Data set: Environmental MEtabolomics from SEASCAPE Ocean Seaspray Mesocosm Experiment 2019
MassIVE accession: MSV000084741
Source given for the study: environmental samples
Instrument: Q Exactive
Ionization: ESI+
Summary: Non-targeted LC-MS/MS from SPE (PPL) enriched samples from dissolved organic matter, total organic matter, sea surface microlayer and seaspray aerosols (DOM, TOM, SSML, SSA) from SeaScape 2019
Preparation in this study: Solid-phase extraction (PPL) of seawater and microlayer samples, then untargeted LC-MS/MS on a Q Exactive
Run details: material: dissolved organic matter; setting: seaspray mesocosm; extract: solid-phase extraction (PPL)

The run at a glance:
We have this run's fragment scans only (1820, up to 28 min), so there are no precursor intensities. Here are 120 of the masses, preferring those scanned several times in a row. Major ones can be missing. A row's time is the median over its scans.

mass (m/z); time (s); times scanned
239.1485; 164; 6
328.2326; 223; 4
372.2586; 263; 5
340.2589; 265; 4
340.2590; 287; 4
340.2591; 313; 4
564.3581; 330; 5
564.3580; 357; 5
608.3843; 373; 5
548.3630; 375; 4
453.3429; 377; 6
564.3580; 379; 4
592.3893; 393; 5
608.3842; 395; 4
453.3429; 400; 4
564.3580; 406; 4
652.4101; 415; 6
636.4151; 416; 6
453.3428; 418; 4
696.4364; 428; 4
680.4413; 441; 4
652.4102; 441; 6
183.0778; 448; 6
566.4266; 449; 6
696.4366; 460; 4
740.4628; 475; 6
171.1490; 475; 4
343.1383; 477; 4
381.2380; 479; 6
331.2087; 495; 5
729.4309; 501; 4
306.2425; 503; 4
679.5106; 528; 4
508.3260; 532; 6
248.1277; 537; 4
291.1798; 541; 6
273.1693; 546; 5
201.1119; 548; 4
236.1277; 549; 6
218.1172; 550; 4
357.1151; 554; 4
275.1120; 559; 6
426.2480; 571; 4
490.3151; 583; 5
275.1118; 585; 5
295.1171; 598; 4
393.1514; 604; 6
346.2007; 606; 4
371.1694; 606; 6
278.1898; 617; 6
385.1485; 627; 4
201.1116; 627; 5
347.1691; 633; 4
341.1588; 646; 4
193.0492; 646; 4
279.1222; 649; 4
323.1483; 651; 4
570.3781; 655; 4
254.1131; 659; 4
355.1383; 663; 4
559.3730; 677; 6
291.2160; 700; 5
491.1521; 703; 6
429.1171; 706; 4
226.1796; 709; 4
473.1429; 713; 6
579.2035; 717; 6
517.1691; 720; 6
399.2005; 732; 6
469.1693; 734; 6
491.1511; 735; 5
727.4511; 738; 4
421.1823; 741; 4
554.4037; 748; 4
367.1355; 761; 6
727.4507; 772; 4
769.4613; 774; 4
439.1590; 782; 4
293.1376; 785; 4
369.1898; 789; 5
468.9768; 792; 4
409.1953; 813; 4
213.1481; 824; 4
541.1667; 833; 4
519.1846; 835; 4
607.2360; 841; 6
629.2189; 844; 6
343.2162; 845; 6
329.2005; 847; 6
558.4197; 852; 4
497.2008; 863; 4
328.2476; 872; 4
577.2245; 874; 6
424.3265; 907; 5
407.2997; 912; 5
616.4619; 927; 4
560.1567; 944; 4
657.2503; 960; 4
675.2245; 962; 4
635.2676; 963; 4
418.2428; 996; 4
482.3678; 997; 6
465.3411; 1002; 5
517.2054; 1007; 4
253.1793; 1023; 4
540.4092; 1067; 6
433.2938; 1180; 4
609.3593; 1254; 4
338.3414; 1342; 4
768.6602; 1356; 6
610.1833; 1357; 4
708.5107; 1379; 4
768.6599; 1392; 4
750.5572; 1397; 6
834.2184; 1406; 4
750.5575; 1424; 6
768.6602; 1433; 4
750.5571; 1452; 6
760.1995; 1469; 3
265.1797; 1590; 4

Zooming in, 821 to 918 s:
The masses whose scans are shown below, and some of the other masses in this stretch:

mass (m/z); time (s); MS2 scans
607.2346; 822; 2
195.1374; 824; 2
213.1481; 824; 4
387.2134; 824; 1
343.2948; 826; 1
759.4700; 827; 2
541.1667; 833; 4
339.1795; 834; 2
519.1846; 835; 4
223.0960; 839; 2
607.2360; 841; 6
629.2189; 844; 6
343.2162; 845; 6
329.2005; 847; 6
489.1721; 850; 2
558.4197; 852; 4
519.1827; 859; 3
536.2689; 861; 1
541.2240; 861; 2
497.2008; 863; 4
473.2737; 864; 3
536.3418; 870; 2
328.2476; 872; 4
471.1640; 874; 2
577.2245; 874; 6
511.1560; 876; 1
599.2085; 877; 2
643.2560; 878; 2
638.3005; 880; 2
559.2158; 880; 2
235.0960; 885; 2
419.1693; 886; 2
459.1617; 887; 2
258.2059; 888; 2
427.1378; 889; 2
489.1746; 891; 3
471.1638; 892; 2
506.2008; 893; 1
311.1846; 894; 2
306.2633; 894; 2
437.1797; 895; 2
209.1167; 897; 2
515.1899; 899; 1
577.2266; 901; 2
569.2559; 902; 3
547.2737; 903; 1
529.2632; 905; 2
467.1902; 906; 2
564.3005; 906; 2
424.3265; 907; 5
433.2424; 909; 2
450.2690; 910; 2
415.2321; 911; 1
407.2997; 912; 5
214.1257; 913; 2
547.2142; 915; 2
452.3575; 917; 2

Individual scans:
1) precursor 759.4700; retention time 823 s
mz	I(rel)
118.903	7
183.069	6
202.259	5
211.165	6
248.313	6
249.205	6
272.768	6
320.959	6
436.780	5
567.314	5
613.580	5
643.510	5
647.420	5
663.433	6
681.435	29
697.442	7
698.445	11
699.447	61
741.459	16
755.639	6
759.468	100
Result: Tentative composition C42H65N2O10+. What was isolated is the M+2 isotope of that ion.

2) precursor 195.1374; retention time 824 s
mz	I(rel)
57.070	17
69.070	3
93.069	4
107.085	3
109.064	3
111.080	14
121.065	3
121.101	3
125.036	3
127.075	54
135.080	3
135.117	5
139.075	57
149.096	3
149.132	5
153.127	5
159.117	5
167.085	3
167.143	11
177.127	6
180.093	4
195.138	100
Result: Composition C12H19O2+; not identified further.
Peaks:
- 57.070 C4H9+ (C8H10O2 lost)
- 69.070 C5H9+ (C7H10O2 lost)
- 93.069 C7H9+ (C5H10O2 lost)
- 107.085 C8H11+ (C4H8O2 lost)
- 109.064 C7H9O+ (C5H10O lost)
- 111.080 C7H11O+ (C5H8O lost)
- 121.065 C8H9O+ (C4H10O lost)
- 121.101 C9H13+ (C3H6O2 lost)
- 127.075 C7H11O2+ (C5H8 lost)
- 135.080 C9H11O+ (C3H8O lost)
- 135.117 C10H15+ (C2H4O2 lost)
- 139.075 C8H11O2+ (C4H8 lost)
- 149.096 C10H13O+ (C2H6O lost)
- 149.132 C11H17+ (CH2O2 lost)
- 153.127 C10H17O+ (C2H2O lost)
- 159.117 C12H15+ (2 H2O lost)
- 167.143 C11H19O+ (CO lost)
- 177.127 C12H17O+ (H2O lost)
- 195.138 C12H19O2+ (precursor)

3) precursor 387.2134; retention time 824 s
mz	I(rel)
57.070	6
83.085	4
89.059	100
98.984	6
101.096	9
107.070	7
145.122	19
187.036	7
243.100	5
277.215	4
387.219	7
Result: [M+H]+ of C16H35O8P, probably bis[2-(2-butoxyethoxy)ethyl] hydrogen phosphate, CCCCOCCOCCOP(=O)(O)OCCOCCOCCCC. Class: Organic phosphoric acids and derivatives.
Peaks:
- 57.070 C4H9+ (*CCCC)
- 83.085 C6H11+
- 89.059 C4H9O2+
- 98.984 H4O4P+
- 101.096 C6H13O+ (*CCOCCCC)
- 107.070 C4H11O3+
- 145.122 C8H17O2+ (*CCOCCOCCCC)
- 187.036 C4H12O6P+
- 243.100 C8H20O6P+ (*OP(=O)(O)OCCOCCOCCCC)
Possible structures for C16H35O8P [M+H]+ (probability):
- bis[2-(2-butoxyethoxy)ethyl] hydrogen phosphate, CCCCOCCOCCOP(=O)(O)OCCOCCOCCCC: 0.70
- not listed: 0.30

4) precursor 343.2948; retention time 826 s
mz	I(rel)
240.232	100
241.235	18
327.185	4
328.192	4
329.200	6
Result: Composition C19H39N2O3+; not identified further. Class: Carboxylic acids and derivatives.
Peaks:
- 240.232 C15H30NO+ (C4H9NO2 lost)

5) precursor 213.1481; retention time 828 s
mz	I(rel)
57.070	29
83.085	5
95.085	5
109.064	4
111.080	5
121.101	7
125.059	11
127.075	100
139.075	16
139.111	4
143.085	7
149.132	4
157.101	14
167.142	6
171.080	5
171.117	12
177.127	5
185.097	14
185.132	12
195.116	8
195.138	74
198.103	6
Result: Composition C12H21O3+; not identified further.
Peaks:
- 57.070 C4H9+ (C8H12O3 lost)
- 83.085 C6H11+ (C6H10O3 lost)
- 95.085 C7H11+ (C5H10O3 lost)
- 109.064 C7H9O+ (C5H12O2 lost)
- 111.080 C7H11O+ (C5H10O2 lost)
- 121.101 C9H13+ (C3H8O3 lost)
- 125.059 C7H9O2+ (C5H12O lost)
- 127.075 C7H11O2+ (C5H10O lost)
- 139.075 C8H11O2+ (C4H10O lost)
- 139.111 C9H15O+ (C3H6O2 lost)
- 143.085 C11H11+
- 149.132 C11H17+ (CH2O2 + H2O lost)
- 167.142 C11H19O+ (CH2O2 lost)
- 177.127 C12H17O+ (2 H2O lost)
- 195.138 C12H19O2+ (H2O lost)

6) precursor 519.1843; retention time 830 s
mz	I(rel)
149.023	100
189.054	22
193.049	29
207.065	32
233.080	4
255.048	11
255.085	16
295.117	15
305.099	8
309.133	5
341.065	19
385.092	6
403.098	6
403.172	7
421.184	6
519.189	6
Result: Tentative composition C26H31O11+.
Peaks:
- 149.023 C8H5O3+
- 189.054 C11H9O3+
- 193.049 C10H9O4+
- 207.065 C11H11O4+
- 233.080 C13H13O4+
- 255.085 C12H15O6+
- 295.117 C15H19O6+
- 309.133 C16H21O6+
- 341.065 C18H13O7+ (C8H18O4 lost)
- 385.092 C20H17O8+ (C6H14O3 lost)
- 421.184 C22H29O8+ (C4H2O3 lost)
- 519.189 C26H31O11+ (precursor)

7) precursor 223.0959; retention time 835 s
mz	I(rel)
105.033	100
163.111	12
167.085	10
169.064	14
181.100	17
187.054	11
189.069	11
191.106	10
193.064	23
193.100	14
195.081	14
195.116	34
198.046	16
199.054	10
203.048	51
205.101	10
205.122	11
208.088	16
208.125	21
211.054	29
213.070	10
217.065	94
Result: Composition C12H15O4+; not identified further. This scan alone may not settle the call.

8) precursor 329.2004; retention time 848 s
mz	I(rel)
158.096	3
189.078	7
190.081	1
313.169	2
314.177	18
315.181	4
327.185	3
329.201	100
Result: Tentative composition C23H25N2+.
Peaks:
- 158.096 C11H12N+ (C12H13N lost)
- 313.169 C22H21N2+ (CH4 lost)
- 314.177 C22H22N2+•
- 329.201 C23H25N2+ (precursor)

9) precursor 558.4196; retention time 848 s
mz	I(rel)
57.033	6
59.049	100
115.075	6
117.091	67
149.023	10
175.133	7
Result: [M+NH4]+ of C27H56O10, probably PPG (9), CC(O)COC(C)COC(C)COC(C)COC(C)COC(C)COC(C)COC(C)COC(C)CO. Class: Organooxygen compounds.
Peaks:
- 57.033 C3H5O+
- 59.049 C3H7O+
- 115.075 C6H11O2+
- 117.091 C6H13O2+
- 149.023 C8H5O3+
- 175.133 C9H19O3+
Possible structures for C27H56O10 [M+NH4]+ (probability):
- PPG (9), CC(O)COC(C)COC(C)COC(C)COC(C)COC(C)COC(C)COC(C)COC(C)CO: 0.86
- not listed: 0.14

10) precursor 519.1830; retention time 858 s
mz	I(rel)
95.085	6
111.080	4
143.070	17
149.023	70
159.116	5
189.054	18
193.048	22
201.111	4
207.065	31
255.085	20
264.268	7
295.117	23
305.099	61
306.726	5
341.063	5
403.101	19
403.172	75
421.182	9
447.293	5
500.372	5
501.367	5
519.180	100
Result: Likely formula C24H32O11 ([M+Na]+, ion C24H32NaO11+). This scan alone may not settle the call.
Peaks:
- 95.085 C7H11+
- 111.080 C7H11O+
- 143.070 C7H11O3+
- 149.023 C8H5O3+
- 159.116 C12H15+
- 189.054 C11H9O3+
- 193.048 C10H9O4+
- 201.111 C10H17O4+
- 207.065 C11H11O4+
- 255.085 C12H15O6+
- 295.117 C15H19O6+
- 305.099 C14H18NaO6+
- 341.063 C16H14NaO7+ (C8H18O4 lost)
- 403.172 C20H28NaO7+ (C4H4O4 lost)
- 421.182 C20H30NaO8+ (C4H2O3 lost)
- 519.180 C24H32NaO11+ (precursor)

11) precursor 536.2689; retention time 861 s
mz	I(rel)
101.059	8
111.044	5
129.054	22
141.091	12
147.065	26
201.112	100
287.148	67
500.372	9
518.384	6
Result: Tentative composition C24H42NO12+.
Peaks:
- 101.059 C5H9O2+
- 111.044 C6H7O2+
- 129.054 C6H9O3+
- 141.091 C8H13O2+
- 147.065 C6H11O4+
- 201.112 C10H17O4+
- 287.148 C14H23O6+

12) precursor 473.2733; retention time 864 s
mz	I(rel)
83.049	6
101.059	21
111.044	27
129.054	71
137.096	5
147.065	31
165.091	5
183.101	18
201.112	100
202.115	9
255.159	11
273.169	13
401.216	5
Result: Candidate ion formulas, none certain: C24H41O9+, score 0.83. Under C24H41O9+: fragments: 401.216 C20H33O8+, 273.169 C14H25O5+, 255.159 C14H23O4+, 201.112 C10H17O4+, 183.101 C10H15O3+, 165.091 C10H13O2+, 147.065 C6H11O4+, 137.096 C9H13O+, 129.054 C6H9O3+, 111.044 C6H7O2+, 101.059 C5H9O2+, 83.049 C5H7O+.

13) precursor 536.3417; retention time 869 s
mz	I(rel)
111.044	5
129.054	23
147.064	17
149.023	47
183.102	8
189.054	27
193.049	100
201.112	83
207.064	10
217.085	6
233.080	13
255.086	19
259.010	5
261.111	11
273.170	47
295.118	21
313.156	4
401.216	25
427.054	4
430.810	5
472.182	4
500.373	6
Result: Tentative composition C26H50NO10+.
Peaks:
- 111.044 C6H7O2+
- 129.054 C6H9O3+
- 147.064 C6H11O4+
- 149.023 C8H5O3+
- 183.102 C10H15O3+
- 189.054 C11H9O3+
- 193.049 C10H9O4+
- 201.112 C10H17O4+
- 207.064 C11H11O4+
- 217.085 C13H13O3+
- 233.080 C13H13O4+
- 255.086 C12H15O6+
- 261.111 C15H17O4+
- 273.170 C14H25O5+

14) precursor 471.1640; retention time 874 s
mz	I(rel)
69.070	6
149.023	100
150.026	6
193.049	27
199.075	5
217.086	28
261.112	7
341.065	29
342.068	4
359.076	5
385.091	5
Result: Tentative composition C25H27O9+. Another ion of the same compound would help confirm this.
Peaks:
- 69.070 C5H9+
- 149.023 C8H5O3+
- 193.049 C10H9O4+
- 199.075 C13H11O2+
- 217.086 C13H13O3+
- 261.112 C15H17O4+
- 341.065 C18H13O7+ (C7H14O2 lost)
- 359.076 C18H15O8+ (C7H12O lost)
- 385.091 C20H17O8+ (C5H10O lost)

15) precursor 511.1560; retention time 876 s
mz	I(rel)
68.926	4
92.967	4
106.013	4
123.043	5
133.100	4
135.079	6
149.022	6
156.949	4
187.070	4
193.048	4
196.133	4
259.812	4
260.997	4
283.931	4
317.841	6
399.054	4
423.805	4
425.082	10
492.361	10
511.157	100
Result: Tentative composition C25H28NaO10+. This scan alone may not settle the call.

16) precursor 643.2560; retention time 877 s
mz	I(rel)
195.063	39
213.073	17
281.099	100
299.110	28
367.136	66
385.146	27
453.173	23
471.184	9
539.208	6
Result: [M+Na]+ of C28H44O15, probably CC(O)CC(=O)OC(C)CC(=O)OC(C)CC(=O)OC(C)CC(=O)OC(C)CC(=O)OC(C)CC(=O)OC(C)CC(=O)O. Class: Carboxylic acids and derivatives.
Peaks:
- 195.063 C8H12NaO4+
- 213.073 C8H14NaO5+
- 281.099 C12H18NaO6+
- 299.110 C12H20NaO7+
- 367.136 C16H24NaO8+
- 385.146 C16H26NaO9+
- 453.173 C20H30NaO10+ (C8H14O5 lost)
- 539.208 C24H36NaO12+ (C4H8O3 lost)
Possible structures for C28H44O15 [M+Na]+ (probability):
- CC(O)CC(=O)OC(C)CC(=O)OC(C)CC(=O)OC(C)CC(=O)OC(C)CC(=O)OC(C)CC(=O)OC(C)CC(=O)O: 0.80
- not listed: 0.20

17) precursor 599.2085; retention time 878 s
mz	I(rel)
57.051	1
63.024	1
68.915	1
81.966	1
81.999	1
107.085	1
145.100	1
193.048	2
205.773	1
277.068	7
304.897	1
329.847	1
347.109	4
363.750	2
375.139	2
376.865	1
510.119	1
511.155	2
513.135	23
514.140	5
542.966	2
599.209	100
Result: Tentative composition C29H36NaO12+. This scan alone may not settle the call.
Peaks:
- 63.024 C5H3+
- 107.085 C8H11+
- 145.100 C11H13+
- 193.048 C10H9O4+
- 277.068 C12H14NaO6+
- 347.109 C16H20NaO7+
- 511.155 C25H28NaO10+ (C4H8O2 lost)
- 513.135 C24H26NaO11+ (C5H10O lost)
- 599.209 C29H36NaO12+ (precursor)

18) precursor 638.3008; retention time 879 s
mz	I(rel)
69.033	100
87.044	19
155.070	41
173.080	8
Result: Elutes with scan 16, and together they fit one molecule, C28H44O15, as [M+Na]+ there and [M+NH4]+ here. [M+NH4]+ of C28H44O15, probably CC(O)CC(=O)OC(C)CC(=O)OC(C)CC(=O)OC(C)CC(=O)OC(C)CC(=O)OC(C)CC(=O)OC(C)CC(=O)O. Class: Carboxylic acids and derivatives.
Peaks:
- 69.033 C4H5O+
- 87.044 C4H7O2+
- 155.070 C8H11O3+
- 173.080 C8H13O4+
Possible structures for C28H44O15 [M+NH4]+ (probability):
- CC(O)CC(=O)OC(C)CC(=O)OC(C)CC(=O)OC(C)CC(=O)OC(C)CC(=O)OC(C)CC(=O)OC(C)CC(=O)O: 0.77
- not listed: 0.23

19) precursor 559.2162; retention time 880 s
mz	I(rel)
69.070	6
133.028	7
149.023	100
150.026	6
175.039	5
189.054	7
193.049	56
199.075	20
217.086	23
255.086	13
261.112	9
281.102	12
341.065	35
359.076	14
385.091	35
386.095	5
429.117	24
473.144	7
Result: Candidate ion formulas, none certain: C29H35O11+, score 0.89. Under C29H35O11+: fragments: 473.144 C24H25O10+, 429.117 C22H21O9+, 385.091 C20H17O8+, 359.076 C18H15O8+, 341.065 C18H13O7+, 281.102 C14H17O6+, 261.112 C15H17O4+, 255.086 C12H15O6+, 217.086 C13H13O3+, 199.075 C13H11O2+, 193.049 C10H9O4+, 189.054 C11H9O3+, 175.039 C10H7O3+, 149.023 C8H5O3+, 133.028 C8H5O2+, 69.070 C5H9+.

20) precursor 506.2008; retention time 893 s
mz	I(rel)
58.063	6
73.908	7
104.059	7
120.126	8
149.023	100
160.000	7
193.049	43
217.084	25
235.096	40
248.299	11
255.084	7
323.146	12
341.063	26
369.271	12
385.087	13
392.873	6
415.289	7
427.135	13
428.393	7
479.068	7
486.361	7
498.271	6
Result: Tentative composition C25H32NO10+. Another ion of the same compound would help confirm this.
Peaks:
- 149.023 C8H5O3+
- 193.049 C10H9O4+
- 235.096 C13H15O4+

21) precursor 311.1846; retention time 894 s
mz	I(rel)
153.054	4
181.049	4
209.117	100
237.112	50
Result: Likely formula C17H26O5 ([M+H]+, ion C17H27O5+).
Peaks:
- 153.054 C8H9O3+ (C9H18O2 lost)
- 181.049 C9H9O4+ (C8H18O lost)
- 209.117 C12H17O3+ (C5H10O2 lost)
- 237.112 C13H17O4+ (C4H10O lost)

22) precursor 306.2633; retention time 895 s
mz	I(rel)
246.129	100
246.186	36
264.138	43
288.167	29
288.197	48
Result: Tentative composition C16H36NO4+. This scan alone may not settle the call.

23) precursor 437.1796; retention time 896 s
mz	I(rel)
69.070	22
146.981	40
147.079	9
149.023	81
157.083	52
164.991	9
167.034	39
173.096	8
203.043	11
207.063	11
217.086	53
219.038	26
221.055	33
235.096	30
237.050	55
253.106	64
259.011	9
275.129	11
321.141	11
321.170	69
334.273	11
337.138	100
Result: Tentative composition C22H29O9+. This scan alone may not settle the call.

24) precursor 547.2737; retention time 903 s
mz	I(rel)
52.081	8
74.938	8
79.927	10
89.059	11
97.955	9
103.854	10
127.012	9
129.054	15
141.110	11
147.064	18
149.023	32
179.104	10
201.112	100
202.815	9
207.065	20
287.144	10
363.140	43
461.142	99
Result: Tentative composition C26H43O12+.
Peaks:
- 89.059 C4H9O2+
- 129.054 C6H9O3+
- 147.064 C6H11O4+
- 149.023 C8H5O3+
- 201.112 C10H17O4+
- 207.065 C11H11O4+
Possible structures for C26H42O12 [M+H]+ (probability):
- bis[1,4-bis(1,3-dioxolan-2-yl)butyl] hexanedioate, O=C(CCCCC(=O)OC(CCCC1OCCO1)C1OCCO1)OC(CCCC1OCCO1)C1OCCO1: 0.11
- CC(CC(=O)OC1COC2C(OC(=O)CC(C)OC(=O)CCCCCO)COC12)OC(=O)CCCCCO: 0.04
- not listed: 0.85

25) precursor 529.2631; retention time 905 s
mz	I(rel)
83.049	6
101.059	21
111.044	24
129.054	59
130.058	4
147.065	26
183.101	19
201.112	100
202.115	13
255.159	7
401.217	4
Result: Tentative composition C26H41O11+. Another ion of the same compound would help confirm this.
Peaks:
- 83.049 C5H7O+
- 101.059 C5H9O2+
- 111.044 C6H7O2+
- 129.054 C6H9O3+
- 147.065 C6H11O4+
- 183.101 C10H15O3+
- 201.112 C10H17O4+
- 255.159 C14H23O4+
- 401.217 C20H33O8+ (C6H8O3 lost)

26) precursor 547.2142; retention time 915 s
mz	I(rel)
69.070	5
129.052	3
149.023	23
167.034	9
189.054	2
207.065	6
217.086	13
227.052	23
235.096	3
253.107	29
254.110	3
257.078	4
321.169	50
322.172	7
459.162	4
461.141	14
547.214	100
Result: Likely formula C26H36O11 ([M+Na]+, ion C26H36NaO11+).
Peaks:
- 69.070 C5H9+
- 129.052 C4H10NaO3+
- 149.023 C8H5O3+
- 167.034 C8H7O4+
- 189.054 C11H9O3+
- 207.065 C11H11O4+
- 217.086 C13H13O3+
- 227.052 C8H12NaO6+
- 235.096 C13H15O4+
- 253.107 C13H17O5+
- 257.078 C13H14NaO4+
- 321.169 C18H25O5+
- 459.162 C22H28NaO9+ (C4H8O2 lost)
- 461.141 C21H26NaO10+ (C5H10O lost)
- 547.214 C26H36NaO11+ (precursor)

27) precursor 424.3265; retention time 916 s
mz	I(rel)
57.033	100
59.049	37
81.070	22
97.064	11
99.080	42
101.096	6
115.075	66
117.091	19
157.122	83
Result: [M+NH4]+ of C21H42O7; best candidate, uncertain: C=CCOCC(C)OCC(C)OCC(C)OCC(C)OCC(C)OCC(C)O. Class: Organooxygen compounds.
Peaks:
- 57.033 C3H5O+
- 59.049 C3H7O+
- 81.070 C6H9+
- 97.064 C6H9O+
- 99.080 C6H11O+
- 101.096 C6H13O+
- 115.075 C6H11O2+
- 117.091 C6H13O2+
- 157.122 C9H17O2+
Possible structures for C21H42O7 [M+NH4]+ (probability):
- C=CCOCC(C)OCC(C)OCC(C)OCC(C)OCC(C)OCC(C)O: 0.62
- C=CCOC(C)COC(C)COC(C)COC(C)COC(C)COC(C)CO (in silico): 0.03
- not listed: 0.35

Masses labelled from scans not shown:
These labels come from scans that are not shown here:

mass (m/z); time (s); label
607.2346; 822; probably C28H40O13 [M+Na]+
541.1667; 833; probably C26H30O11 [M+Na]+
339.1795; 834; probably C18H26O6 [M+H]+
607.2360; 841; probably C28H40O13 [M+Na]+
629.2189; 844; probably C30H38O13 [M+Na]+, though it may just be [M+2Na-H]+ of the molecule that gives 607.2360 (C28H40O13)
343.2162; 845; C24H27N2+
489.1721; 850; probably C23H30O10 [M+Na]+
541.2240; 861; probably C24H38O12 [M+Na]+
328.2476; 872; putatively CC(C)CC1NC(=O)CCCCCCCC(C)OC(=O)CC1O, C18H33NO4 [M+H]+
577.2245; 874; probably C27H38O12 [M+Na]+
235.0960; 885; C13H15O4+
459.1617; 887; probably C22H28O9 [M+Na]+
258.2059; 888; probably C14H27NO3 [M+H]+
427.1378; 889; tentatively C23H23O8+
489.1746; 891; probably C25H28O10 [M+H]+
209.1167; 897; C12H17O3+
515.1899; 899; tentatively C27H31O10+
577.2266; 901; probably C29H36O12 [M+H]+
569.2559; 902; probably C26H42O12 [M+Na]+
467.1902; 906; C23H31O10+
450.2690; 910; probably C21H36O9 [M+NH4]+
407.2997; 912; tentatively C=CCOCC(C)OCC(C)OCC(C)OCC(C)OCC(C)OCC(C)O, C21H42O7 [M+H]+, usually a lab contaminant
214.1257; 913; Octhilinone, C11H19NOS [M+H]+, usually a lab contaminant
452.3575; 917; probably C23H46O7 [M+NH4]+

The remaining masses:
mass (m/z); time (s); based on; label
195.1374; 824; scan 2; C12H19O2+
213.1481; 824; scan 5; C12H21O3+
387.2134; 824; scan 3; likely bis[2-(2-butoxyethoxy)ethyl] hydrogen phosphate, C16H35O8P [M+H]+, usually a lab contaminant
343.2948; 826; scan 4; C19H39N2O3+
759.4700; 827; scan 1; perhaps an isotope peak of C42H65N2O10+
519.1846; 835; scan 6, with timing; probably [M+H]+ of the molecule that gives 541.1667 (C26H30O11)
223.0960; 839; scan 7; probably C12H15O4+
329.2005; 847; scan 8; tentatively C23H25N2+
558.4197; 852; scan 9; likely PPG (9), C27H56O10 [M+NH4]+, usually a lab contaminant
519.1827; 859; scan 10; probably C24H32O11 [M+Na]+
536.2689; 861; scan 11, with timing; probably [M+NH4]+ of the molecule that gives 541.2240 (C24H38O12)
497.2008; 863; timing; probably [M+H]+ of the molecule that gives 519.1827 (C24H32O11)
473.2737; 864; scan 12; unassigned
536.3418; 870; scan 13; tentatively C26H50NO10+
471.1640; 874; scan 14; tentatively C25H27O9+
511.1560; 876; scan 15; tentatively C25H28NaO10+
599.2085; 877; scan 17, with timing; tentatively C29H36NaO12+, though it may just be [M+2Na-H]+ of the molecule that gives 577.2245 (C27H38O12)
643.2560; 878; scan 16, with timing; probably [M+Na]+ of the molecule that gives 638.3005 (C28H44O15), usually a lab contaminant
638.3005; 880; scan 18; likely CC(O)CC(=O)OC(C)CC(=O)OC(C)CC(=O)OC(C)CC(=O)OC(C)CC(=O)OC(C)CC(=O)OC(C)CC(=O)O, C28H44O15 [M+NH4]+, usually a lab contaminant
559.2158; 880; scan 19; unassigned
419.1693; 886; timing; probably [M+H-H2O]+ of the molecule that gives 459.1617 (C22H28O9)
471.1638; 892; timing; probably [M+H-H2O]+ of the molecule that gives 489.1746 (C25H28O10)
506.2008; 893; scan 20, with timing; probably [M+NH4]+ of the molecule that gives 489.1746 (C25H28O10)
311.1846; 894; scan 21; probably C17H26O5 [M+H]+
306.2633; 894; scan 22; tentatively C16H36NO4+
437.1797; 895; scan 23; tentatively C22H29O9+
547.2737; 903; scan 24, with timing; probably [M+H]+ of the molecule that gives 569.2559 (C26H42O12)
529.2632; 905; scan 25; tentatively C26H41O11+
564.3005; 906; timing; probably [M+NH4]+ of the molecule that gives 569.2559 (C26H42O12)
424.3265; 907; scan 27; tentatively C=CCOCC(C)OCC(C)OCC(C)OCC(C)OCC(C)OCC(C)O, C21H42O7 [M+NH4]+, usually a lab contaminant
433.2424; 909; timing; probably [M+H]+ of the molecule that gives 450.2690 (C21H36O9)
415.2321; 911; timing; probably [M+H-H2O]+ of the molecule that gives 450.2690 (C21H36O9)
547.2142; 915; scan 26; probably C26H36O11 [M+Na]+

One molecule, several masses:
- At 833 s, 2 masses probably come from one molecule, C26H30O11: 541.1667 [M+Na]+ and 519.1846 [M+H]+.
- At 859 s, 2 masses probably come from one molecule, C24H32O11: 519.1827 [M+Na]+ and 497.2008 [M+H]+.
- At 861 s, 2 masses probably come from one molecule, C24H38O12: 541.2240 [M+Na]+ and 536.2689 [M+NH4]+.
- At 880 s, 2 masses probably come from one molecule, likely CC(O)CC(=O)OC(C)CC(=O)OC(C)CC(=O)OC(C)CC(=O)OC(C)CC(=O)OC(C)CC(=O)OC(C)CC(=O)O (C28H44O15), usually a lab contaminant: 638.3005 [M+NH4]+ and 643.2560 [M+Na]+.
- At 887 s, 2 masses probably come from one molecule, C22H28O9: 459.1617 [M+Na]+ and 419.1693 [M+H-H2O]+.
- At 891 s, 3 masses probably come from one molecule, C25H28O10: 489.1746 [M+H]+, 506.2008 [M+NH4]+ and 471.1638 [M+H-H2O]+.
- At 902 s, 3 masses probably come from one molecule, C26H42O12: 569.2559 [M+Na]+, 547.2737 [M+H]+ and 564.3005 [M+NH4]+.
- At 910 s, 3 masses probably come from one molecule, C21H36O9: 450.2690 [M+NH4]+, 433.2424 [M+H]+ and 415.2321 [M+H-H2O]+.